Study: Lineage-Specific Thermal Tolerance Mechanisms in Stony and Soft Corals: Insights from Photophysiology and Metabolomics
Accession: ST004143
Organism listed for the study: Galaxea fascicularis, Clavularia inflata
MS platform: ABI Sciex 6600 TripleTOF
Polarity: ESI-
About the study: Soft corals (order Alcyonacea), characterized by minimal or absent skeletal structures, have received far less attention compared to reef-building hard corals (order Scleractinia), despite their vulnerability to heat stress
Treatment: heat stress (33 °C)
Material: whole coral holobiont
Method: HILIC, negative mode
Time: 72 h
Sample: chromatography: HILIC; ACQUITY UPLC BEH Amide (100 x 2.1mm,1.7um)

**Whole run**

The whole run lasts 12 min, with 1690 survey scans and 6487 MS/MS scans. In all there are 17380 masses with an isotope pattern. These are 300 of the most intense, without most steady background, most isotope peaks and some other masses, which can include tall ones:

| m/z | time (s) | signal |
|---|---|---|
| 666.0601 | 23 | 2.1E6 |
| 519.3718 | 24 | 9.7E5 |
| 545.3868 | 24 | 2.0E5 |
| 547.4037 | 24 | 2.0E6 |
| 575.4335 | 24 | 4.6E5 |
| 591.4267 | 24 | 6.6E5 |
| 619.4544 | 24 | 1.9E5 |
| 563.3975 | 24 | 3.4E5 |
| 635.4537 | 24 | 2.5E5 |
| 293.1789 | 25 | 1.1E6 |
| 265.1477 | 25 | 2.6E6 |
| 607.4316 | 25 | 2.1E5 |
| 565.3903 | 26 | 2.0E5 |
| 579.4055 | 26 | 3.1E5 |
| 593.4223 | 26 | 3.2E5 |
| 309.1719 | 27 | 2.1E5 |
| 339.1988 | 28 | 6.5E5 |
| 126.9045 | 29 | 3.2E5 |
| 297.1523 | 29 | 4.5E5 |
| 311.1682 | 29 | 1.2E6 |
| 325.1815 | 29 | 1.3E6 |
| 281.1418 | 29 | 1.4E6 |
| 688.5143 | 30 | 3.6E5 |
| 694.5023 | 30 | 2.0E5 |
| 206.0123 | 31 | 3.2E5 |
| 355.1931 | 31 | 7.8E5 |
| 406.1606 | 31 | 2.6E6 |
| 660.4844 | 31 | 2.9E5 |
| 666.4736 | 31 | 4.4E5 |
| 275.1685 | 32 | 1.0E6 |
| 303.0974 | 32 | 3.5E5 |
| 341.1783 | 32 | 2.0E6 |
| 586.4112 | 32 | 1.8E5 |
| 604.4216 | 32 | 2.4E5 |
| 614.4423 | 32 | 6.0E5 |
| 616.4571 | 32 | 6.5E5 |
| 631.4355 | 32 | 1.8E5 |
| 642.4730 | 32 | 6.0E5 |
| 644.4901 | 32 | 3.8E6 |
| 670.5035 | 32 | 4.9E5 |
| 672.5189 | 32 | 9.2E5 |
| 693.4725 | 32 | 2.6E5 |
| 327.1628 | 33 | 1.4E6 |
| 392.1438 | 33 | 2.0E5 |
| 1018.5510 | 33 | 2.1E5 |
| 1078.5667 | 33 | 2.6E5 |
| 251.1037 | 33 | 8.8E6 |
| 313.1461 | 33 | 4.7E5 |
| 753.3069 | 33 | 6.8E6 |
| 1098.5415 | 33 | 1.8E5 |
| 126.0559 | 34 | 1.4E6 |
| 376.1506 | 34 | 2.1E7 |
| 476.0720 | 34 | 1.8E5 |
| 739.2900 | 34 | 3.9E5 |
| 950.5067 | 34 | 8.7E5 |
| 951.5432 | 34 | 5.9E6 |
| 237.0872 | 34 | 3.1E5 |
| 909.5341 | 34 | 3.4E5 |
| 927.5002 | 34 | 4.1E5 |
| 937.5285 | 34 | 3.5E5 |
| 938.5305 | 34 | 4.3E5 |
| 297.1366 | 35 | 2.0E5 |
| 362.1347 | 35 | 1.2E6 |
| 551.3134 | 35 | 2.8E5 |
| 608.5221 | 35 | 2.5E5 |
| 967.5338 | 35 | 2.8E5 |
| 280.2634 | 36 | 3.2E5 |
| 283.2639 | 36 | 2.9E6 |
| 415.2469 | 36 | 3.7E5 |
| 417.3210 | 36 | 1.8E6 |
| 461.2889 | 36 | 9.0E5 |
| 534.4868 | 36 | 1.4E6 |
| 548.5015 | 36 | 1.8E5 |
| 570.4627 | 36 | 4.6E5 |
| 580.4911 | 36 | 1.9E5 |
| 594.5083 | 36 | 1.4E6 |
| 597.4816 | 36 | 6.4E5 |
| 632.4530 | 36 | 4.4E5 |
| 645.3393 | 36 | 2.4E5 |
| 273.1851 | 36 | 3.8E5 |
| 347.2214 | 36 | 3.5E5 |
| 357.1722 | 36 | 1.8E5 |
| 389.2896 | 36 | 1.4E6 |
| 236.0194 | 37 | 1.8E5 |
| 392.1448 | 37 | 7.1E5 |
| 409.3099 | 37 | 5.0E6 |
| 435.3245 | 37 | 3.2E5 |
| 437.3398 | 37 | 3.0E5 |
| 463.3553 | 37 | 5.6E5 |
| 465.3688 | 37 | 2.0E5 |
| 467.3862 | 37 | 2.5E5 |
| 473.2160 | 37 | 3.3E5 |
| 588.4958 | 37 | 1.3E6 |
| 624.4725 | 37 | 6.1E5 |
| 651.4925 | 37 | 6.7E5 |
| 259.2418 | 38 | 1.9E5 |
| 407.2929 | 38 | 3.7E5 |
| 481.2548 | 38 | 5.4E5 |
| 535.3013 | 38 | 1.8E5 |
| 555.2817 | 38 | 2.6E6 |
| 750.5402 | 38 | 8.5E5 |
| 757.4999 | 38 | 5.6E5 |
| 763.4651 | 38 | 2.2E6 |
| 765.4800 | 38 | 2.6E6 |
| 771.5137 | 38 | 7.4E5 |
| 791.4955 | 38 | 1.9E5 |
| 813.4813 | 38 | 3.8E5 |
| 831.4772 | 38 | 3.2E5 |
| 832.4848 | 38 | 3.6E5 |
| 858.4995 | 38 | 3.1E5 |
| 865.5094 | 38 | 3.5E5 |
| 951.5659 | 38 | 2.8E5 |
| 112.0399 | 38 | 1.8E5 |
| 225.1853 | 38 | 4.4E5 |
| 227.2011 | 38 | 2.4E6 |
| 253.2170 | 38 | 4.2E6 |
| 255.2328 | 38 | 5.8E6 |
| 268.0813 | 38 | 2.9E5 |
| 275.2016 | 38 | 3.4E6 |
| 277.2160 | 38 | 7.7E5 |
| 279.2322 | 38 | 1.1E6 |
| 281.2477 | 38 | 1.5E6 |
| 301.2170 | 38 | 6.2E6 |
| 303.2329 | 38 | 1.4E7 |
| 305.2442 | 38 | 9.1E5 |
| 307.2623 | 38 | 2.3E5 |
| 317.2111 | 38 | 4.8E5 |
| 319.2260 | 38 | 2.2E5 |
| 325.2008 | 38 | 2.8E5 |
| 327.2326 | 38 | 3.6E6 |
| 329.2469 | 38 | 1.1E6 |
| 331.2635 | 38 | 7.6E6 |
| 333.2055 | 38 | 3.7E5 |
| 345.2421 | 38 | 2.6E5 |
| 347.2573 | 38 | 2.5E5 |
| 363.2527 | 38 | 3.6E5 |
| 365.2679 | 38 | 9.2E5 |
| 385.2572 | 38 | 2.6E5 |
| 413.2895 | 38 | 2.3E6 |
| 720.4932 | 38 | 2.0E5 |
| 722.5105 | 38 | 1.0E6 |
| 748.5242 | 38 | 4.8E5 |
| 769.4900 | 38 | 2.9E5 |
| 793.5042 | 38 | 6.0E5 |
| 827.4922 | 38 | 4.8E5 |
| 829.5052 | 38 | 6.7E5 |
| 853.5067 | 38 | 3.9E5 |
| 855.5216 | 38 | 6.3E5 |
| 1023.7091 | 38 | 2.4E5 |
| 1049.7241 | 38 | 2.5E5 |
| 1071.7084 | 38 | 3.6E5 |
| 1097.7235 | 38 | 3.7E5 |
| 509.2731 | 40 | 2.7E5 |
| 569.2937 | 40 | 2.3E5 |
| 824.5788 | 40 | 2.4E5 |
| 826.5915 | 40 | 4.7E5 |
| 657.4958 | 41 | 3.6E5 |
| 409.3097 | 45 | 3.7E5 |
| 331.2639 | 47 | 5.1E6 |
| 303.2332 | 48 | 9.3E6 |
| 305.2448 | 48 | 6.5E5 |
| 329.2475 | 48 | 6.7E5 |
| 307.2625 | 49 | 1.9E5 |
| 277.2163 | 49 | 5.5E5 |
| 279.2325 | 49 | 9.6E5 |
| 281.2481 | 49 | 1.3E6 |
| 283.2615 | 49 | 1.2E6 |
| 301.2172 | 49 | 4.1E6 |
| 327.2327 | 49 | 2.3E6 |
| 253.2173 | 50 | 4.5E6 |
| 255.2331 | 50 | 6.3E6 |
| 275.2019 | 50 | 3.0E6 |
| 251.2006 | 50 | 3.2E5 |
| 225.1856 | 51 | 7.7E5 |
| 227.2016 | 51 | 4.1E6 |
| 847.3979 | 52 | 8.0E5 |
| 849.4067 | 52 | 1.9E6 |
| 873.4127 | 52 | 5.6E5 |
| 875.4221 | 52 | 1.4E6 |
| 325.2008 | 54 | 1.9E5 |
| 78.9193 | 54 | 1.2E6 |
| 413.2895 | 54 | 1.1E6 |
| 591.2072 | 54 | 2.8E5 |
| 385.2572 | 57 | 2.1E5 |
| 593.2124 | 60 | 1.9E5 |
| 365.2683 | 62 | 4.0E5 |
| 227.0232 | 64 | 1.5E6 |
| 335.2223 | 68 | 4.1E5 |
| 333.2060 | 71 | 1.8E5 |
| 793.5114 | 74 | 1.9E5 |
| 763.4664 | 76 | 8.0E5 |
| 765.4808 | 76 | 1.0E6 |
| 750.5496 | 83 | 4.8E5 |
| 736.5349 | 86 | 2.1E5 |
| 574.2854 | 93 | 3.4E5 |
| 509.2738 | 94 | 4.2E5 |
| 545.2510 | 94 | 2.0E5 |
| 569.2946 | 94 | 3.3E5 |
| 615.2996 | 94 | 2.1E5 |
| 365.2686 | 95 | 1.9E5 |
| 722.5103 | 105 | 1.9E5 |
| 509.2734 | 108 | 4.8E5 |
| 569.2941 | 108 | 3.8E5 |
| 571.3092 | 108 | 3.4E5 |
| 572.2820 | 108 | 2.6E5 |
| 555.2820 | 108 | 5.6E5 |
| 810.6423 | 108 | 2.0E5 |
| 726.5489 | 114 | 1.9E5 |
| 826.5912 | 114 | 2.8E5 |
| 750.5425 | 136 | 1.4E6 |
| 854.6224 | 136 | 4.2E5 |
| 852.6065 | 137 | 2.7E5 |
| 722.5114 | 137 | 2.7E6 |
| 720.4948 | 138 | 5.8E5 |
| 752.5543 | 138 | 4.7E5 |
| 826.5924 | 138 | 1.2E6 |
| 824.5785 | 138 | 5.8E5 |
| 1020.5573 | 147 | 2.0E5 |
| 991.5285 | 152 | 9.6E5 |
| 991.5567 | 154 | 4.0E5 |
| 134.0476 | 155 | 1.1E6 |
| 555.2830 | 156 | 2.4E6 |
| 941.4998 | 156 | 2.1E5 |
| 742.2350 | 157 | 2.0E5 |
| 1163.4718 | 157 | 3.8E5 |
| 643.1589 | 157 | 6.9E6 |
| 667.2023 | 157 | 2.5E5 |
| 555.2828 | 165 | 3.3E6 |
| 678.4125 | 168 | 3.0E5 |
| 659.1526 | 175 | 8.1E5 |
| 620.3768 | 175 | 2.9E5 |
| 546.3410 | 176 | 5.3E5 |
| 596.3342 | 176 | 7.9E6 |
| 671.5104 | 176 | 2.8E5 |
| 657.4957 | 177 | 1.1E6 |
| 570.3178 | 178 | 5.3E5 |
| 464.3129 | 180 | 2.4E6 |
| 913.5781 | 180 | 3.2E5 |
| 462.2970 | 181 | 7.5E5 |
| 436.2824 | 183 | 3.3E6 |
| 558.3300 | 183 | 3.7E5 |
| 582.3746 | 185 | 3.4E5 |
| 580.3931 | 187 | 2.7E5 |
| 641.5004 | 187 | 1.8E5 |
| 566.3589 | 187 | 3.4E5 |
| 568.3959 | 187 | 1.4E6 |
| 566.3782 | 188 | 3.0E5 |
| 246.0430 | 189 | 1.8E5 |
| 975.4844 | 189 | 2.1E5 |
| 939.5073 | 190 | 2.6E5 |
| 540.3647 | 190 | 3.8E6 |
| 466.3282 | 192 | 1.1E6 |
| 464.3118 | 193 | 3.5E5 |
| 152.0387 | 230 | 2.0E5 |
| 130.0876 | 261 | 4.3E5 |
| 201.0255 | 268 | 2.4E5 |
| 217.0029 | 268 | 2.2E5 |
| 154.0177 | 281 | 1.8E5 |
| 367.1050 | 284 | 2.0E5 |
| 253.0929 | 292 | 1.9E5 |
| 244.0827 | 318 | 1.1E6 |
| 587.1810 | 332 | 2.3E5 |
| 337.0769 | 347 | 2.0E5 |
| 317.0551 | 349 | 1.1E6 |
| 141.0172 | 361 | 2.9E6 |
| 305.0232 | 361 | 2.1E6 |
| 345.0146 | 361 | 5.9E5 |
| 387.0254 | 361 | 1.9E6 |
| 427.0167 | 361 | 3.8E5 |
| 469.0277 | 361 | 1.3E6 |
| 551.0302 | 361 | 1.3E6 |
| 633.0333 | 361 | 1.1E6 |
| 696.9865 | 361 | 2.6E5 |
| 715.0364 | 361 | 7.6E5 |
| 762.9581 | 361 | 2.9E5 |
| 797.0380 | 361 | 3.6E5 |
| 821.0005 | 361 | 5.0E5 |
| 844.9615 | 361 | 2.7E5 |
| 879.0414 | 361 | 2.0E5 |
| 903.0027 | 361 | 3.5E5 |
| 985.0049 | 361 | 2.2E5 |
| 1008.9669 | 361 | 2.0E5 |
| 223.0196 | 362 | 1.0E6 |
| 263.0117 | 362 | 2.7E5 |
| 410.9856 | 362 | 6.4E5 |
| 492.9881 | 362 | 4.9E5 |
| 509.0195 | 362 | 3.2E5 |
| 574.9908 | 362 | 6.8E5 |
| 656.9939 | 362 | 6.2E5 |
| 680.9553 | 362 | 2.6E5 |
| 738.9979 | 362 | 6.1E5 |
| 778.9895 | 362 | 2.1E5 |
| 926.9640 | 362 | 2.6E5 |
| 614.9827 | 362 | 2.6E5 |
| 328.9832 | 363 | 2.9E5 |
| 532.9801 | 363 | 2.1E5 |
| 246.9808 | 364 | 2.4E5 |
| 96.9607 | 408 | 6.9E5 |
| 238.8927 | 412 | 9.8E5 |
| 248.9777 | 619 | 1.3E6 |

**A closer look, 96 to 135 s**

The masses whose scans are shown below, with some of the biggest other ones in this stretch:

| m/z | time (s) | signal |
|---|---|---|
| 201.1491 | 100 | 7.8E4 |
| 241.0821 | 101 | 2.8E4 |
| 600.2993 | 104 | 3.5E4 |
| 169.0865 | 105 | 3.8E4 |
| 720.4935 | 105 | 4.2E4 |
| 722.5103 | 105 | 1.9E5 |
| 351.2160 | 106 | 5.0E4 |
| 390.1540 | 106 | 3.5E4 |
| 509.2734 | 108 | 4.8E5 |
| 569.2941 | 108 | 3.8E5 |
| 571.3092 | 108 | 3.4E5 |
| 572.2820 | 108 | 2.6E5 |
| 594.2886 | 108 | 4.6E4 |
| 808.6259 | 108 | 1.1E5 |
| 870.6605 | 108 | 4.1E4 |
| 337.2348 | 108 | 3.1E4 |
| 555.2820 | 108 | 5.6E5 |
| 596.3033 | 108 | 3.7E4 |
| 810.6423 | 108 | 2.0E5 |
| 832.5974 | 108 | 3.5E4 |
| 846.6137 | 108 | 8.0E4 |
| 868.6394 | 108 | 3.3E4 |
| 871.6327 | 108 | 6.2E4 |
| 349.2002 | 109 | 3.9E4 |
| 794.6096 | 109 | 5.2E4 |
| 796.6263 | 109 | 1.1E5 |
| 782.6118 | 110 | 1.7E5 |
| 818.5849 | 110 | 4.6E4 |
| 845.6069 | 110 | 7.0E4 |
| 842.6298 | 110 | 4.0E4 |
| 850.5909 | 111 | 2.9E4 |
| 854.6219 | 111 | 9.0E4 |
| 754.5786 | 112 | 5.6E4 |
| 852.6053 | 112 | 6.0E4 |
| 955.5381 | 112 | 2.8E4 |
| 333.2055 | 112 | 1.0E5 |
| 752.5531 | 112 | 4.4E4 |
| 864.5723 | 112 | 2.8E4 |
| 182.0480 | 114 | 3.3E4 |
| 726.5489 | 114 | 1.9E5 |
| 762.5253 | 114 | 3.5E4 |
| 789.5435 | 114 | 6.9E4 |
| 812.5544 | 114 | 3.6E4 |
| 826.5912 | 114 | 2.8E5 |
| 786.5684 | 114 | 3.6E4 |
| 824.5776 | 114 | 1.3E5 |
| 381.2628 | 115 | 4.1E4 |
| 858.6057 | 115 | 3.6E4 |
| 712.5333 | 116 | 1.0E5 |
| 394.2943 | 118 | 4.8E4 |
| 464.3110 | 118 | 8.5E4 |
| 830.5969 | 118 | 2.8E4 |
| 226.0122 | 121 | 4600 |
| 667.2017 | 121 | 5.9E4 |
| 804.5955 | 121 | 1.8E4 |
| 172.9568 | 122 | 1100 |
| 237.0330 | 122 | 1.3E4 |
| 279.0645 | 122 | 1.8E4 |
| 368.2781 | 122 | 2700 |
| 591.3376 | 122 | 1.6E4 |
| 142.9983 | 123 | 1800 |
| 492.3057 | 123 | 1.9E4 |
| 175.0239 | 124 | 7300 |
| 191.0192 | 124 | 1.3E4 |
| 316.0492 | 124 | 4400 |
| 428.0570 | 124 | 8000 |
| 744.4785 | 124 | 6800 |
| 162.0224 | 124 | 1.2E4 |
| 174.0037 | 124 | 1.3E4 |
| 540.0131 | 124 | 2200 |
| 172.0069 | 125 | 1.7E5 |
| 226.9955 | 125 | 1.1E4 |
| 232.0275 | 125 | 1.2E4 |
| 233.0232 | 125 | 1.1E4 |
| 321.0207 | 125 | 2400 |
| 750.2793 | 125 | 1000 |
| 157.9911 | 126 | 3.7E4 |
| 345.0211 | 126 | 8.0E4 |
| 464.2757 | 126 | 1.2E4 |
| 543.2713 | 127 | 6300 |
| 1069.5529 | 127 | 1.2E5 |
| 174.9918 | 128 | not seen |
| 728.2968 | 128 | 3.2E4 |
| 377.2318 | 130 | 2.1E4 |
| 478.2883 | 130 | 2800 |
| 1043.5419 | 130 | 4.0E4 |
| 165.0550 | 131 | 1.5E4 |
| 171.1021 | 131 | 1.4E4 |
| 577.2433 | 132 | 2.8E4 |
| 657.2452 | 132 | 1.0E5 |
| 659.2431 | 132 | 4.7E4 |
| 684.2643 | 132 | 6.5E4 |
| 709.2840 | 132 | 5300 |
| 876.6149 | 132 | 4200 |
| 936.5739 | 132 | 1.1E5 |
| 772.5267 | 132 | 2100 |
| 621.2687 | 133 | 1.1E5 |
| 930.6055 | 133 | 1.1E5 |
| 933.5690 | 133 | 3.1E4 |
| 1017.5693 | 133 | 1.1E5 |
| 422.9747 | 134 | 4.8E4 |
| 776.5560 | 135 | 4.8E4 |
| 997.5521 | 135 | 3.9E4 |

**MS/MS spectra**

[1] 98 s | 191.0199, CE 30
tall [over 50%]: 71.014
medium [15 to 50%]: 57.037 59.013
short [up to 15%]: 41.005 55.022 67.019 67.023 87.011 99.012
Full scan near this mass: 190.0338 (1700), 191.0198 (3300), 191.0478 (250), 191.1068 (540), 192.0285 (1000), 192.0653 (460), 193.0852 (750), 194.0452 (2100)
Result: Composition C6H7O7-; not identified further.
Peaks: 71.014: C3H3O2-; 67.019: C4H3O-; 59.013: C2H3O2-; 41.005: C2HO-

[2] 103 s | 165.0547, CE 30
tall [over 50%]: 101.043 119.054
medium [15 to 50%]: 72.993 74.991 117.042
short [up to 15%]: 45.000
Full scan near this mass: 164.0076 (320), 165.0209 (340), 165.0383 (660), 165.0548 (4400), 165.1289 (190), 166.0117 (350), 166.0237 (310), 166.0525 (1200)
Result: Composition C9H9O3-; not identified further. Much of the strong signal is not assigned to this ion.

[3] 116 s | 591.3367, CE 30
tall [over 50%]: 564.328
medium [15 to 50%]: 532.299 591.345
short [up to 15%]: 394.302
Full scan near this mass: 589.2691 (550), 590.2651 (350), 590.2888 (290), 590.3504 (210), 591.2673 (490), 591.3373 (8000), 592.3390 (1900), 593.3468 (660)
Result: Neutral losses: HCN to 564.328. Tentative formulas, best first: C30H47N4O8- 0.08. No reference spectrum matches.

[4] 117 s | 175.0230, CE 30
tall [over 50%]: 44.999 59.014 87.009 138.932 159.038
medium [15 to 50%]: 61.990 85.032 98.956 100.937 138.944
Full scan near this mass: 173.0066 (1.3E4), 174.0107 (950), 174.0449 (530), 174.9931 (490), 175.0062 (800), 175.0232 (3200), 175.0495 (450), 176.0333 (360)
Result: Composition C6H7O6-; not identified further. A better scan would help confirm this. Much of the strong signal is not assigned to this ion.

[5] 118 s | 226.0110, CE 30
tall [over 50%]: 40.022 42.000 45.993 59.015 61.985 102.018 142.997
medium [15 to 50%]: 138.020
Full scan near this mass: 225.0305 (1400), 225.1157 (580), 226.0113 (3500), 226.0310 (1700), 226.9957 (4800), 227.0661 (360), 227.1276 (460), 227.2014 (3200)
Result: Low-mass fragments fit 142.997 C5H3O5-, 102.018 C3H4NO3-, 59.015 C2H3O2-. No formula scored well. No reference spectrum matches.

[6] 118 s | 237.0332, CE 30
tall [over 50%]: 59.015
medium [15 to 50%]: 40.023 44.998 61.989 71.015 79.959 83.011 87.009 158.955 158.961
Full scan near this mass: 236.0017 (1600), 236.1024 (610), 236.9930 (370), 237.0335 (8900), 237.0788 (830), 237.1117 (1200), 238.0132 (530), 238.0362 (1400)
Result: Low-mass fragments fit 71.015 C3H3O2-, 59.015 C2H3O2-. No formula scored well. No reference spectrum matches.

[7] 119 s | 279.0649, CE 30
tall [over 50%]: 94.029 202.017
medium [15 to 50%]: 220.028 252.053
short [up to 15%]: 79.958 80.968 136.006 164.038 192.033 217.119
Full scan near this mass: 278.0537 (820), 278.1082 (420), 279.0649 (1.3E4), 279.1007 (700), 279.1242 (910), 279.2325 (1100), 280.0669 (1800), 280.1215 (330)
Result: Best ion formula, uncertain: C9H15N2O6S-.
Peaks: 252.053: C8H14NO6S- (loss of HCN); 220.028: C7H10NO5S- (loss of C2H5NO); 202.017: C7H8NO4S- (loss of C2H7NO2); 192.033: C6H10NO4S- (loss of C3H5NO2); 164.038: C5H10NO3S-; 136.006: C3H6NO3S-; 94.029: C5H4NO-

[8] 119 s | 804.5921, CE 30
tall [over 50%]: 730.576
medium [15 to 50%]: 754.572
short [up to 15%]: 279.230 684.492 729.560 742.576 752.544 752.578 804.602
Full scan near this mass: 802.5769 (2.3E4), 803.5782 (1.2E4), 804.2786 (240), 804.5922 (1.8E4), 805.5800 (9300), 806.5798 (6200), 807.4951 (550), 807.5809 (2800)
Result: Best ion formula, uncertain: C47H83NO7P-. This ion alone may not settle the call.

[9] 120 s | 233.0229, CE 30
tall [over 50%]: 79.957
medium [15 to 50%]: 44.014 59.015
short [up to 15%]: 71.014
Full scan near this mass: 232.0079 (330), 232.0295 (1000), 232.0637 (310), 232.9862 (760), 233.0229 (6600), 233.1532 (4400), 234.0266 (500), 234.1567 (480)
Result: Reads as inorganic or metal-containing ion. A better scan would help confirm this.

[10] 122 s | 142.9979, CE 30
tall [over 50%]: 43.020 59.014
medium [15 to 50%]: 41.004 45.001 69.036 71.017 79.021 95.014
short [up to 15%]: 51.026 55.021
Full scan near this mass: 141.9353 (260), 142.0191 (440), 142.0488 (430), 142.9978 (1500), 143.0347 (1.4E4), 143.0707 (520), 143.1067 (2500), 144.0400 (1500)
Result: Best ion formula, uncertain: C5H3O5-. The spectrum may be mixed.
Peaks: 59.014: C2H3O2- (loss of C3O3); 43.020: C2H3O- (loss of C3O4); 41.004: C2HO-

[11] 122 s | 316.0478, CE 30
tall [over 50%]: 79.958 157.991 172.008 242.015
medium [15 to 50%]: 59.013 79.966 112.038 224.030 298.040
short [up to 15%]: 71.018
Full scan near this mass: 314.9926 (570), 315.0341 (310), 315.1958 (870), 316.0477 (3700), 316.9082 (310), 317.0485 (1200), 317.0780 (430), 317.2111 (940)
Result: Best ion formula, uncertain: C12H14NO7S-.
Peaks: 298.040: C12H12NO6S- (loss of H2O); 242.015: C9H8NO5S- (loss of C3H6O2); 172.008: C6H6NO3S-; 157.991: C5H4NO3S-; 59.013: C2H3O2-

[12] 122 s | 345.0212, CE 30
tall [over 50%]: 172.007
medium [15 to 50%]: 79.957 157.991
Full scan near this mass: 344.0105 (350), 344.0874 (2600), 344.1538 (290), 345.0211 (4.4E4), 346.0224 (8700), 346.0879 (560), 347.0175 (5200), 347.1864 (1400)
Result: Possibly a dimer of the ion at 172.007. Tentative formulas, best first: C12H13N2O6S2- 0.23. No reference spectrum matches.

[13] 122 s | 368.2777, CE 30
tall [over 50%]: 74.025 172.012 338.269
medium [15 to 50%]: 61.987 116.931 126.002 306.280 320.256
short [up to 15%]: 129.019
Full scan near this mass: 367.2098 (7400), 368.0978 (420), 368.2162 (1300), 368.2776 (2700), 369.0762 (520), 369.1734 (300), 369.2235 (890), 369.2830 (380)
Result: Composition C21H38NO4-; not identified further. Class: Carboxylic acids and derivatives.
Peaks: 338.269: C20H36NO3- (loss of CH2O); 320.256: C20H34NO2- (loss of CH4O2); 306.280: C20H36NO- (loss of CH2O3); 129.019: C5H5O4-; 74.025: C2H4NO2-

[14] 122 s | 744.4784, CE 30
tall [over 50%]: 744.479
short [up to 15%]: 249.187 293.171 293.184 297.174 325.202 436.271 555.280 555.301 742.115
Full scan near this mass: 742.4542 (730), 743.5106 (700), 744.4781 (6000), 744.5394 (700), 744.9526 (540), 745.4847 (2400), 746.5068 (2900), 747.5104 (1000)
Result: C39H71NO10P-; most likely C39H72NO10P as [M-H]-. No structure assigned. Class: Glycerophospholipids. A better scan would help confirm this.
Peaks: 744.479: C39H71NO10P- (precursor); 436.271: C24H38NO6-; 325.202: C18H29O5-; 249.187: C16H25O2-
Candidates for C39H72NO10P [M-H]-, with the chance of each: CCCCCCCCCCCCCCC=COCC(COP(=O)(O)OCCN)OC(=O)CC=CCC1C(O)CC(O)C1C=CC(O)CCCCC, p=0.33; CCCCCCCCCCCCCCC=COC(COC(=O)CC=CCC1C(O)CC(O)C1C=CC(O)CCCCC)COP(=O)(O)OCCN, p=0.30; not listed, p=0.37

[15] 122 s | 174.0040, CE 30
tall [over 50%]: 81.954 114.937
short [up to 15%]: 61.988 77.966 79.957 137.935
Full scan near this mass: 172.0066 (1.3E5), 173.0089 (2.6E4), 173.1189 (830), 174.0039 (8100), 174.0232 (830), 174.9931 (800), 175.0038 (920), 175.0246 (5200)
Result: Reads as inorganic or metal-containing ion.

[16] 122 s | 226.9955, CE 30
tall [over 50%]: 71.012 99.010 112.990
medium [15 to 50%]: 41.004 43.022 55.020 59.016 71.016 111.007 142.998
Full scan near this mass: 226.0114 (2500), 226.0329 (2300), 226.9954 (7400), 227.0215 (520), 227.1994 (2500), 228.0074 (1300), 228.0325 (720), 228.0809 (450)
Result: Low-mass fragments fit 142.998 C5H3O5-, 99.010 C4H3O3-, 71.016 C3H3O2-, 71.012 C3H3O2-, 55.020 C3H3O-, 41.004 C2HO-. No formula scored well. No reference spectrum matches.

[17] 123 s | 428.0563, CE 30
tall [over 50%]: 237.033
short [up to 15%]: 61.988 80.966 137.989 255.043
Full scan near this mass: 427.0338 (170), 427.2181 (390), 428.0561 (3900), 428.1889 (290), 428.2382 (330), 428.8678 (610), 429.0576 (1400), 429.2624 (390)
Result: Tentative formulas, best first: C16H18N3O7S2- 0.18. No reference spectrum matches.

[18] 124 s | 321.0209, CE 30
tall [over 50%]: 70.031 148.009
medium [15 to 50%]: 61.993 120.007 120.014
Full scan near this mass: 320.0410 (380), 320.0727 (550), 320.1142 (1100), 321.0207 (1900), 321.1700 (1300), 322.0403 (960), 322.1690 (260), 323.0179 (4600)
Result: Low-mass fragments fit 70.031 C3H4NO-. Tentative formulas, best first: C10H13N2O6S2- 0.31; C13H10ClN4O2S- 0.14. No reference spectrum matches. The spectrum may be mixed.

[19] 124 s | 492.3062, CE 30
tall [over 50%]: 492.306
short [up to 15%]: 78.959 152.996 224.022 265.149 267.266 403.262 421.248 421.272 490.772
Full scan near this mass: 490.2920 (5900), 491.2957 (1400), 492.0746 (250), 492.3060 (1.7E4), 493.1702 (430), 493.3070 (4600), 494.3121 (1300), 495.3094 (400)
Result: C24H47NO7P-; most likely C24H48NO7P as [M-H]-. No structure assigned.
Peaks: 492.306: C24H47NO7P- (precursor); 421.272: C21H42O6P- (loss of C3H5NO); 421.248: C24H38O4P-; 403.262: C21H40O5P- (loss of C3H7NO2); 267.266: C18H35O-; 152.996: C3H6O5P-; 78.959: O3P-
Candidates for C24H48NO7P [M-H]-, with the chance of each: CCCCCCCCCCCCCCCCC=COCC(O)COP(=O)(O)OCCNC=O (in silico), p=0.19; not listed, p=0.81

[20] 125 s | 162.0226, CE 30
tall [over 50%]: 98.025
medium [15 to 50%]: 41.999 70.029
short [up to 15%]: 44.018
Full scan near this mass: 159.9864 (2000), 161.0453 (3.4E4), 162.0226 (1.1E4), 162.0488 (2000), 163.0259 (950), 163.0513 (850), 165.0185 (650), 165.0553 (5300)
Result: C5H8NO3S-; most likely C5H9NO3S as [M-H]-. No structure assigned.
Peaks: 98.025: C4H4NO2- (loss of CH4OS); 70.029: C3H4NO- (loss of C2H4O2S); 41.999: CNO-
Candidates for C5H9NO3S [M-H]-, with the chance of each: 2-formamido-3-methylsulfanylpropanoic acid, CSCC(NC=O)C(=O)O (in silico), p=0.07; 3-formamido-3-methylsulfanylpropanoic acid, CSC(CC(=O)O)NC=O, p=0.05; not listed, p=0.88

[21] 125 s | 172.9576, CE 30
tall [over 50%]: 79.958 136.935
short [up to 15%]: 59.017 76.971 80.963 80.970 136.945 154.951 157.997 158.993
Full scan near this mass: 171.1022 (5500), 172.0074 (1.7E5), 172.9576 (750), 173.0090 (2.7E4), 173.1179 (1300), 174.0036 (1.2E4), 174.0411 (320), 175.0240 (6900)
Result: Best ion formula, uncertain: C2H5O5S2-. The spectrum may be mixed.
Peaks: 136.935: C2HO3S2- (loss of 2 H2O); 76.971: CHO2S- (loss of CH4O3S)
Candidates for C2H6O5S2 [M-H]-, with the chance of each: Methanesulfonic anhydride, CS(=O)(=O)OS(C)(=O)=O, p=0.13; hydroxy(hydroxymethylsulfanylsulfonyloxy)methane, O=S(=O)(OCO)SCO, p=0.05; methylsulfonylmethanesulfonic acid, CS(=O)(=O)CS(=O)(=O)O, p=0.03; not listed, p=0.79

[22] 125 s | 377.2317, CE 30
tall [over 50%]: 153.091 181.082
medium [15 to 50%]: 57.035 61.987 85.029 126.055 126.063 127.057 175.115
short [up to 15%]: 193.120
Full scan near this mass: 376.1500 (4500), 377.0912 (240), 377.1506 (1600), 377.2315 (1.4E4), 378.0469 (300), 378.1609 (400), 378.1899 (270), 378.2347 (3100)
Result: Best ion formula, uncertain: C22H33O5-.
Peaks: 153.091: C9H13O2-; 127.057: C10H7-; 85.029: C4H5O2-; 57.035: C3H5O-

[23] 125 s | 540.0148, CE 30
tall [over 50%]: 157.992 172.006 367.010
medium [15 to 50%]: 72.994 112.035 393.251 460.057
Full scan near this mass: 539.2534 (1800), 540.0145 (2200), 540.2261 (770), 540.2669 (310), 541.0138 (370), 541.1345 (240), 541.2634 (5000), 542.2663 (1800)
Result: [M-H]- of C20H19N3O9S3, probably Acid fuschin, CC1=CC(=C(c2ccc(N)c(S(=O)(=O)O)c2)c2ccc(N)c(S(=O)(=O)O)c2)C=C(S(=O)(=O)O)C1=N.
Peaks: 172.006: C6H6NO3S-; 72.994: C2HO3-
Candidates for C20H19N3O9S3 [M-H]-, with the chance of each: Acid fuschin, CC1=CC(=C(c2ccc(N)c(S(=O)(=O)O)c2)c2ccc(N)c(S(=O)(=O)O)c2)C=C(S(=O)(=O)O)C1=N, p=0.72; not listed, p=0.28

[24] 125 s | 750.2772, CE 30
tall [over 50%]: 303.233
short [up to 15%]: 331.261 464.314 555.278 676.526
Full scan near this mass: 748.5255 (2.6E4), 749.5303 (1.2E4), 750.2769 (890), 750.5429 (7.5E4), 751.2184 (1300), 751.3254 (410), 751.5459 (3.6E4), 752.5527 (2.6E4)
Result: Tentative formulas, best first: C32H48NO19- 0.39; C39H44NO14- 0.13. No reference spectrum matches. The spectrum may be mixed.

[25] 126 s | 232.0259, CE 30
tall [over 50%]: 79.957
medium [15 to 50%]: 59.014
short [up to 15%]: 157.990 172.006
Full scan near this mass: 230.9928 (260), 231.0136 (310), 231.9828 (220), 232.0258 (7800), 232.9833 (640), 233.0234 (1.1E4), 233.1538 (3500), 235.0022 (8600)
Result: Tentative formulas, best first: C8H10NO5S- 0.62. If right, neutral C8H11NO5S, [M-H]-. If C8H10NO5S-: fragment formulas: 172.006 C6H6NO3S-, 157.990 C5H4NO3S-, 59.014 C2H3O2-. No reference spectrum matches.

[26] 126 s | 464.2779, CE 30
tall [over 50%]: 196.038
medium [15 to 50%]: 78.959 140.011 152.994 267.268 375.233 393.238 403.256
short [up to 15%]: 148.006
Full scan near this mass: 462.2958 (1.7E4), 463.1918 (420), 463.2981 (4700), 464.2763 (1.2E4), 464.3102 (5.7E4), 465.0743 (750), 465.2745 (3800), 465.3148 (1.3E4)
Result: Probably LPE 17:1, C22H44NO7P, as [M-H]-. The spectrum may be mixed.
Peaks: 393.238: C19H38O6P- (loss of C3H5NO); 267.268: C18H35O-; 152.994: C3H6O5P-; 140.011: C2H7NO4P-; 78.959: O3P-

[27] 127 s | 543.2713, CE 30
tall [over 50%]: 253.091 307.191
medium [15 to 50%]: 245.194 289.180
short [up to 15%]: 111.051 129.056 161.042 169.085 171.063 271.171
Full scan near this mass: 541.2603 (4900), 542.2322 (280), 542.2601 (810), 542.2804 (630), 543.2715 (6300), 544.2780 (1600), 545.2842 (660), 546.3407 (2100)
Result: A weak lead: LPG 19:2, C25H47O9P, [M+Na-2H]-. This ion alone may not settle the call.
Peaks: 171.063: C6H12NaO4-; 161.042: C4H10NaO5-; 129.056: C6H9O3-

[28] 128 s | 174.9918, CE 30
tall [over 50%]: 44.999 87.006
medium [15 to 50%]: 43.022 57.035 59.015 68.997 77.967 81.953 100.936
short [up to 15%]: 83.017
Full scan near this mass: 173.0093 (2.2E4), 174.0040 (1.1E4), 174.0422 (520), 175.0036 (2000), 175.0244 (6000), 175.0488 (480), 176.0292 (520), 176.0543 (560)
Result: Low-mass fragments fit 59.015 C2H3O2-. No formula scored well. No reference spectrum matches.

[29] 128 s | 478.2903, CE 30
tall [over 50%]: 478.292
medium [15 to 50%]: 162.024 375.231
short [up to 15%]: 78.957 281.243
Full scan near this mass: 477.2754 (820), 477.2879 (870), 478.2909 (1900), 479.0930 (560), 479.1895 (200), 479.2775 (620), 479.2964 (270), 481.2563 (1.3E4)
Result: C23H45NO7P-; most likely C23H46NO7P as [M-H]-. No structure assigned.
Peaks: 478.292: C23H45NO7P- (precursor); 375.231: C19H36O5P-; 78.957: O3P-

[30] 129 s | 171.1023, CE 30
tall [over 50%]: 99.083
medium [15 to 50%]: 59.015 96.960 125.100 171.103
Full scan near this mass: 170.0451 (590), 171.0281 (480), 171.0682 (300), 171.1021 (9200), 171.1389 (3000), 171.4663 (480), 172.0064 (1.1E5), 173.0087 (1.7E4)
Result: C9H15O3-; most likely C9H16O3 as [M-H]-. No structure assigned.
Peaks: 171.103: C9H15O3- (precursor); 99.083: C6H11O- (loss of C3H4O2); 59.015: C2H3O2-
Candidates for C9H16O3 [M-H]-, with the chance of each: 4-n-valeryl butyric acid, CCCCC(=O)CCCC(=O)O, p=0.06; 4-formyloctanoic acid, CCCCC(C=O)CCC(=O)O, p=0.03; not listed, p=0.91

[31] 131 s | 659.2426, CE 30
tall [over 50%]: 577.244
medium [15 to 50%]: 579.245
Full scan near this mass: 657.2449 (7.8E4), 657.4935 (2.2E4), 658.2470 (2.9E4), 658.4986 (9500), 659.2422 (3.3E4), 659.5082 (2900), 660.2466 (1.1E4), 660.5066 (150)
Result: Tentative formulas, best first: C26H43O19- 0.23. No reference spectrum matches.

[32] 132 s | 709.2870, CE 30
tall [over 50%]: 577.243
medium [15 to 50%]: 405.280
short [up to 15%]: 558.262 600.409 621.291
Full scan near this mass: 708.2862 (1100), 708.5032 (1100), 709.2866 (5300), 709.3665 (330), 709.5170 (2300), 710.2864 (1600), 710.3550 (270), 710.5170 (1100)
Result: Neutral losses: C5H8O4 to 577.243. Tentative formulas, best first: C31H49O18- 0.58; C38H45O13- 0.16; C26H49N2O20- 0.13. If C31H49O18-: assigned ions: 577.243 C26H41O14-, 405.280 C28H37O2-. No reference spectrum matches.

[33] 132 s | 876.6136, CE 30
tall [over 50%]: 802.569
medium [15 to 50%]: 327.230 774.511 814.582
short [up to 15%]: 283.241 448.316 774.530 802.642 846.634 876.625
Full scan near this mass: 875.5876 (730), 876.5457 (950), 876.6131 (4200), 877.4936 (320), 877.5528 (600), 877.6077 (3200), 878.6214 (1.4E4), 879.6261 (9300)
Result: Best ion formula, uncertain: C48H88NNaO9P-. This ion alone may not settle the call.

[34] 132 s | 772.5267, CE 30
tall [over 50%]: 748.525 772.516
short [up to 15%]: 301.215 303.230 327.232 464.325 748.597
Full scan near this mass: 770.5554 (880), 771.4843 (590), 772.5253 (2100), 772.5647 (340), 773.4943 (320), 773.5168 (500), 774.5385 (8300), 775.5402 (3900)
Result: Composition C43H76NNaO7P-; not identified further. This ion alone may not settle the call.

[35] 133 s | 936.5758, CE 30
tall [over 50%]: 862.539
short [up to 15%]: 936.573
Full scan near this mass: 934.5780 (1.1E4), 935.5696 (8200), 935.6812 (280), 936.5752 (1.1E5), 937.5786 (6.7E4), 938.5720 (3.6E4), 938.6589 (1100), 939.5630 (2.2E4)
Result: Best ion formula, uncertain: C54H83NO10P-. Class: Glycerophospholipids.

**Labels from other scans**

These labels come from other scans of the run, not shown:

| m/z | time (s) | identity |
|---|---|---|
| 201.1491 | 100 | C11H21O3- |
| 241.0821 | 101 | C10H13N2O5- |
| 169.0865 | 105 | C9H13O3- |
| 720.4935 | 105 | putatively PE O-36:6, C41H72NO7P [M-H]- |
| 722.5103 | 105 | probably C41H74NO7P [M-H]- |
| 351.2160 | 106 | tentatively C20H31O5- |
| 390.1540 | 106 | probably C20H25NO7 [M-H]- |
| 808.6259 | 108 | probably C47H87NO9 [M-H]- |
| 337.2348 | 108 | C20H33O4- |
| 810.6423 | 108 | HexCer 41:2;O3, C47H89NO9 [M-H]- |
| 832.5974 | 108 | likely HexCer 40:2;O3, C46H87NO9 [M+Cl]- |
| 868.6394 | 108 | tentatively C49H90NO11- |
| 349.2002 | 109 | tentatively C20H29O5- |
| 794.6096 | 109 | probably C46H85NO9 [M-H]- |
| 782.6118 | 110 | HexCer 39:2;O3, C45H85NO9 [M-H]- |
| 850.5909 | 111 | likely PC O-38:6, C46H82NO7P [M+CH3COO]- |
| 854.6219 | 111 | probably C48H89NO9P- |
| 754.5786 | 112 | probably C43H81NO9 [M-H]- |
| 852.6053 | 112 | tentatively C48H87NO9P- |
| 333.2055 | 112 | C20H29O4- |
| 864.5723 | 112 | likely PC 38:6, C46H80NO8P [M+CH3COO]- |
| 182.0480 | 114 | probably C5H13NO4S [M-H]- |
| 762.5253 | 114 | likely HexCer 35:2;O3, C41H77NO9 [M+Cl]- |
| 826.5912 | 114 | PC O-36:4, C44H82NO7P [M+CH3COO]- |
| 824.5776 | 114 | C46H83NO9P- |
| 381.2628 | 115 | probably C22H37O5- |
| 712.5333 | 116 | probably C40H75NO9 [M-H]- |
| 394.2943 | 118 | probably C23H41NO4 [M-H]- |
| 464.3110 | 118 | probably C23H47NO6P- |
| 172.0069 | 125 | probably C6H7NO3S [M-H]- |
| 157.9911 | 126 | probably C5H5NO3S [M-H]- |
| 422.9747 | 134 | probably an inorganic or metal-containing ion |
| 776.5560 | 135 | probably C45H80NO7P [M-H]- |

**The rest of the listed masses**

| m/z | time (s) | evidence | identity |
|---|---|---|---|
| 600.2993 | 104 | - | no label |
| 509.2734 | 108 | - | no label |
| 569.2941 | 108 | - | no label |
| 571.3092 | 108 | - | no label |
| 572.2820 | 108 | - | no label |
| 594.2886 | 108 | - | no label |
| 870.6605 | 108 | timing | probably [M+CH3COO]- of the molecule that gives 810.6423 (HexCer 41:2;O3) |
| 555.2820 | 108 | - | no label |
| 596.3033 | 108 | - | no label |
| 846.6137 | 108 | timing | probably [M+Cl]- of the molecule that gives 810.6423 (HexCer 41:2;O3) |
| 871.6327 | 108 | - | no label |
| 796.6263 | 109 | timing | probably [M-H]- of the molecule that gives 832.5974 (likely HexCer 40:2;O3) |
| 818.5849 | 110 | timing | probably [M+Cl]- of the molecule that gives 782.6118 (HexCer 39:2;O3) |
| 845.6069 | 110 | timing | probably [M+NO3]- of the molecule that gives 782.6118 (HexCer 39:2;O3) |
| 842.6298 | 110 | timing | probably [M+CH3COO]- of the molecule that gives 782.6118 (HexCer 39:2;O3) |
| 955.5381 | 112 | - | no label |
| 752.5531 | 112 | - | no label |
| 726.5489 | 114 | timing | probably [M-H]- of the molecule that gives 762.5253 (likely HexCer 35:2;O3) |
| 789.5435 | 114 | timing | probably [M+NO3]- of the molecule that gives 762.5253 (likely HexCer 35:2;O3) |
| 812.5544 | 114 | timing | probably [M+Na-2H]- of the molecule that gives 850.5909 (likely PC O-38:6) |
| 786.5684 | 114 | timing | probably [M+CH3COO]- of the molecule that gives 762.5253 (likely HexCer 35:2;O3) |
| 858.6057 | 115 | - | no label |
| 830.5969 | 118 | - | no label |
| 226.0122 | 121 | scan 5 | no label |
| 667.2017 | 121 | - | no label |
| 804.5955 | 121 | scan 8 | tentatively C47H83NO7P- |
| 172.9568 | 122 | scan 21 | tentatively C2H5O5S2- (the spectrum may be mixed) |
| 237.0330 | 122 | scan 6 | no label |
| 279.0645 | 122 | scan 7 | tentatively C9H15N2O6S- |
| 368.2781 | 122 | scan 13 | C21H38NO4- |
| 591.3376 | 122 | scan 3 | no label |
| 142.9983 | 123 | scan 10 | tentatively C5H3O5- (the spectrum may be mixed) |
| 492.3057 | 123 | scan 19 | probably C24H48NO7P [M-H]- |
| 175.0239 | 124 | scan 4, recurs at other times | probably C6H7O6- (the spectrum may be mixed) (perhaps background, or a peak's tail) |
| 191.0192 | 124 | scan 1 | C6H7O7- |
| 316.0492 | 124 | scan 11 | tentatively C12H14NO7S- |
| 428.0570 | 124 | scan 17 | no label |
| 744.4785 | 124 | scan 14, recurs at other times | probably C39H72NO10P [M-H]- (perhaps background, or a peak's tail) |
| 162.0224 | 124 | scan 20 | probably C5H9NO3S [M-H]- |
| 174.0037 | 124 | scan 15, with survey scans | probably an isotope peak of 172.0069 |
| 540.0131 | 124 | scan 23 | likely Acid fuschin, C20H19N3O9S3 [M-H]- |
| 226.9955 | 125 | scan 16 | no label |
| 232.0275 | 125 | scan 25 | no label |
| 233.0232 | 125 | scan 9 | probably an inorganic or metal-containing ion |
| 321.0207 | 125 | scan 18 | no label |
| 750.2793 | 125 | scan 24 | no label |
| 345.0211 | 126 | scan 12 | no label |
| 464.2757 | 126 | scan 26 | likely LPE 17:1, C22H44NO7P [M-H]- (the spectrum may be mixed) |
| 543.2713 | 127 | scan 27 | tentatively LPG 19:2, C25H47O9P [M+Na-2H]- |
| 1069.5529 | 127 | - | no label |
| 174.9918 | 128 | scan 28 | no label |
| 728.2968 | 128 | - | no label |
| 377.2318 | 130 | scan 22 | tentatively C22H33O5- |
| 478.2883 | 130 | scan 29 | probably C23H46NO7P [M-H]- |
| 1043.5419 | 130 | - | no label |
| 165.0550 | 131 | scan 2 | probably C9H9O3- (the spectrum may be mixed) |
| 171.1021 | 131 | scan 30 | probably C9H16O3 [M-H]- |
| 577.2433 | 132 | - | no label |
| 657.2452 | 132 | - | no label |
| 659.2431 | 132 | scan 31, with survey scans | probably an isotope peak of 657.2452 |
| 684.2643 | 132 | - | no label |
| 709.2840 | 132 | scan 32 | no label |
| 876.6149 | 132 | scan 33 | tentatively C48H88NNaO9P- |
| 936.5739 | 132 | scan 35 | tentatively C54H83NO10P- |
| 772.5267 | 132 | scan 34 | probably C43H76NNaO7P- |
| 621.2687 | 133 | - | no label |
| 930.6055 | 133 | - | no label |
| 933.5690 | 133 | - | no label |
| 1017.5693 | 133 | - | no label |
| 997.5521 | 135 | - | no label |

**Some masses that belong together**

- At 108 s, 3 masses probably come from one molecule, HexCer 41:2;O3 (C47H89NO9): 810.6423 [M-H]-, 870.6605 [M+CH3COO]- and 846.6137 [M+Cl]-.
- At 108 s, 2 masses probably come from one molecule, likely HexCer 40:2;O3 (C46H87NO9): 832.5974 [M+Cl]- and 796.6263 [M-H]-.
- At 110 s, 4 masses probably come from one molecule, HexCer 39:2;O3 (C45H85NO9): 782.6118 [M-H]-, 842.6298 [M+CH3COO]-, 818.5849 [M+Cl]- and 845.6069 [M+NO3]-.
- At 111 s, 2 masses probably come from one molecule, likely PC O-38:6 (C46H82NO7P): 850.5909 [M+CH3COO]- and 812.5544 [M+Na-2H]-.
- At 114 s, 4 masses probably come from one molecule, likely HexCer 35:2;O3 (C41H77NO9): 762.5253 [M+Cl]-, 726.5489 [M-H]-, 786.5684 [M+CH3COO]- and 789.5435 [M+NO3]-.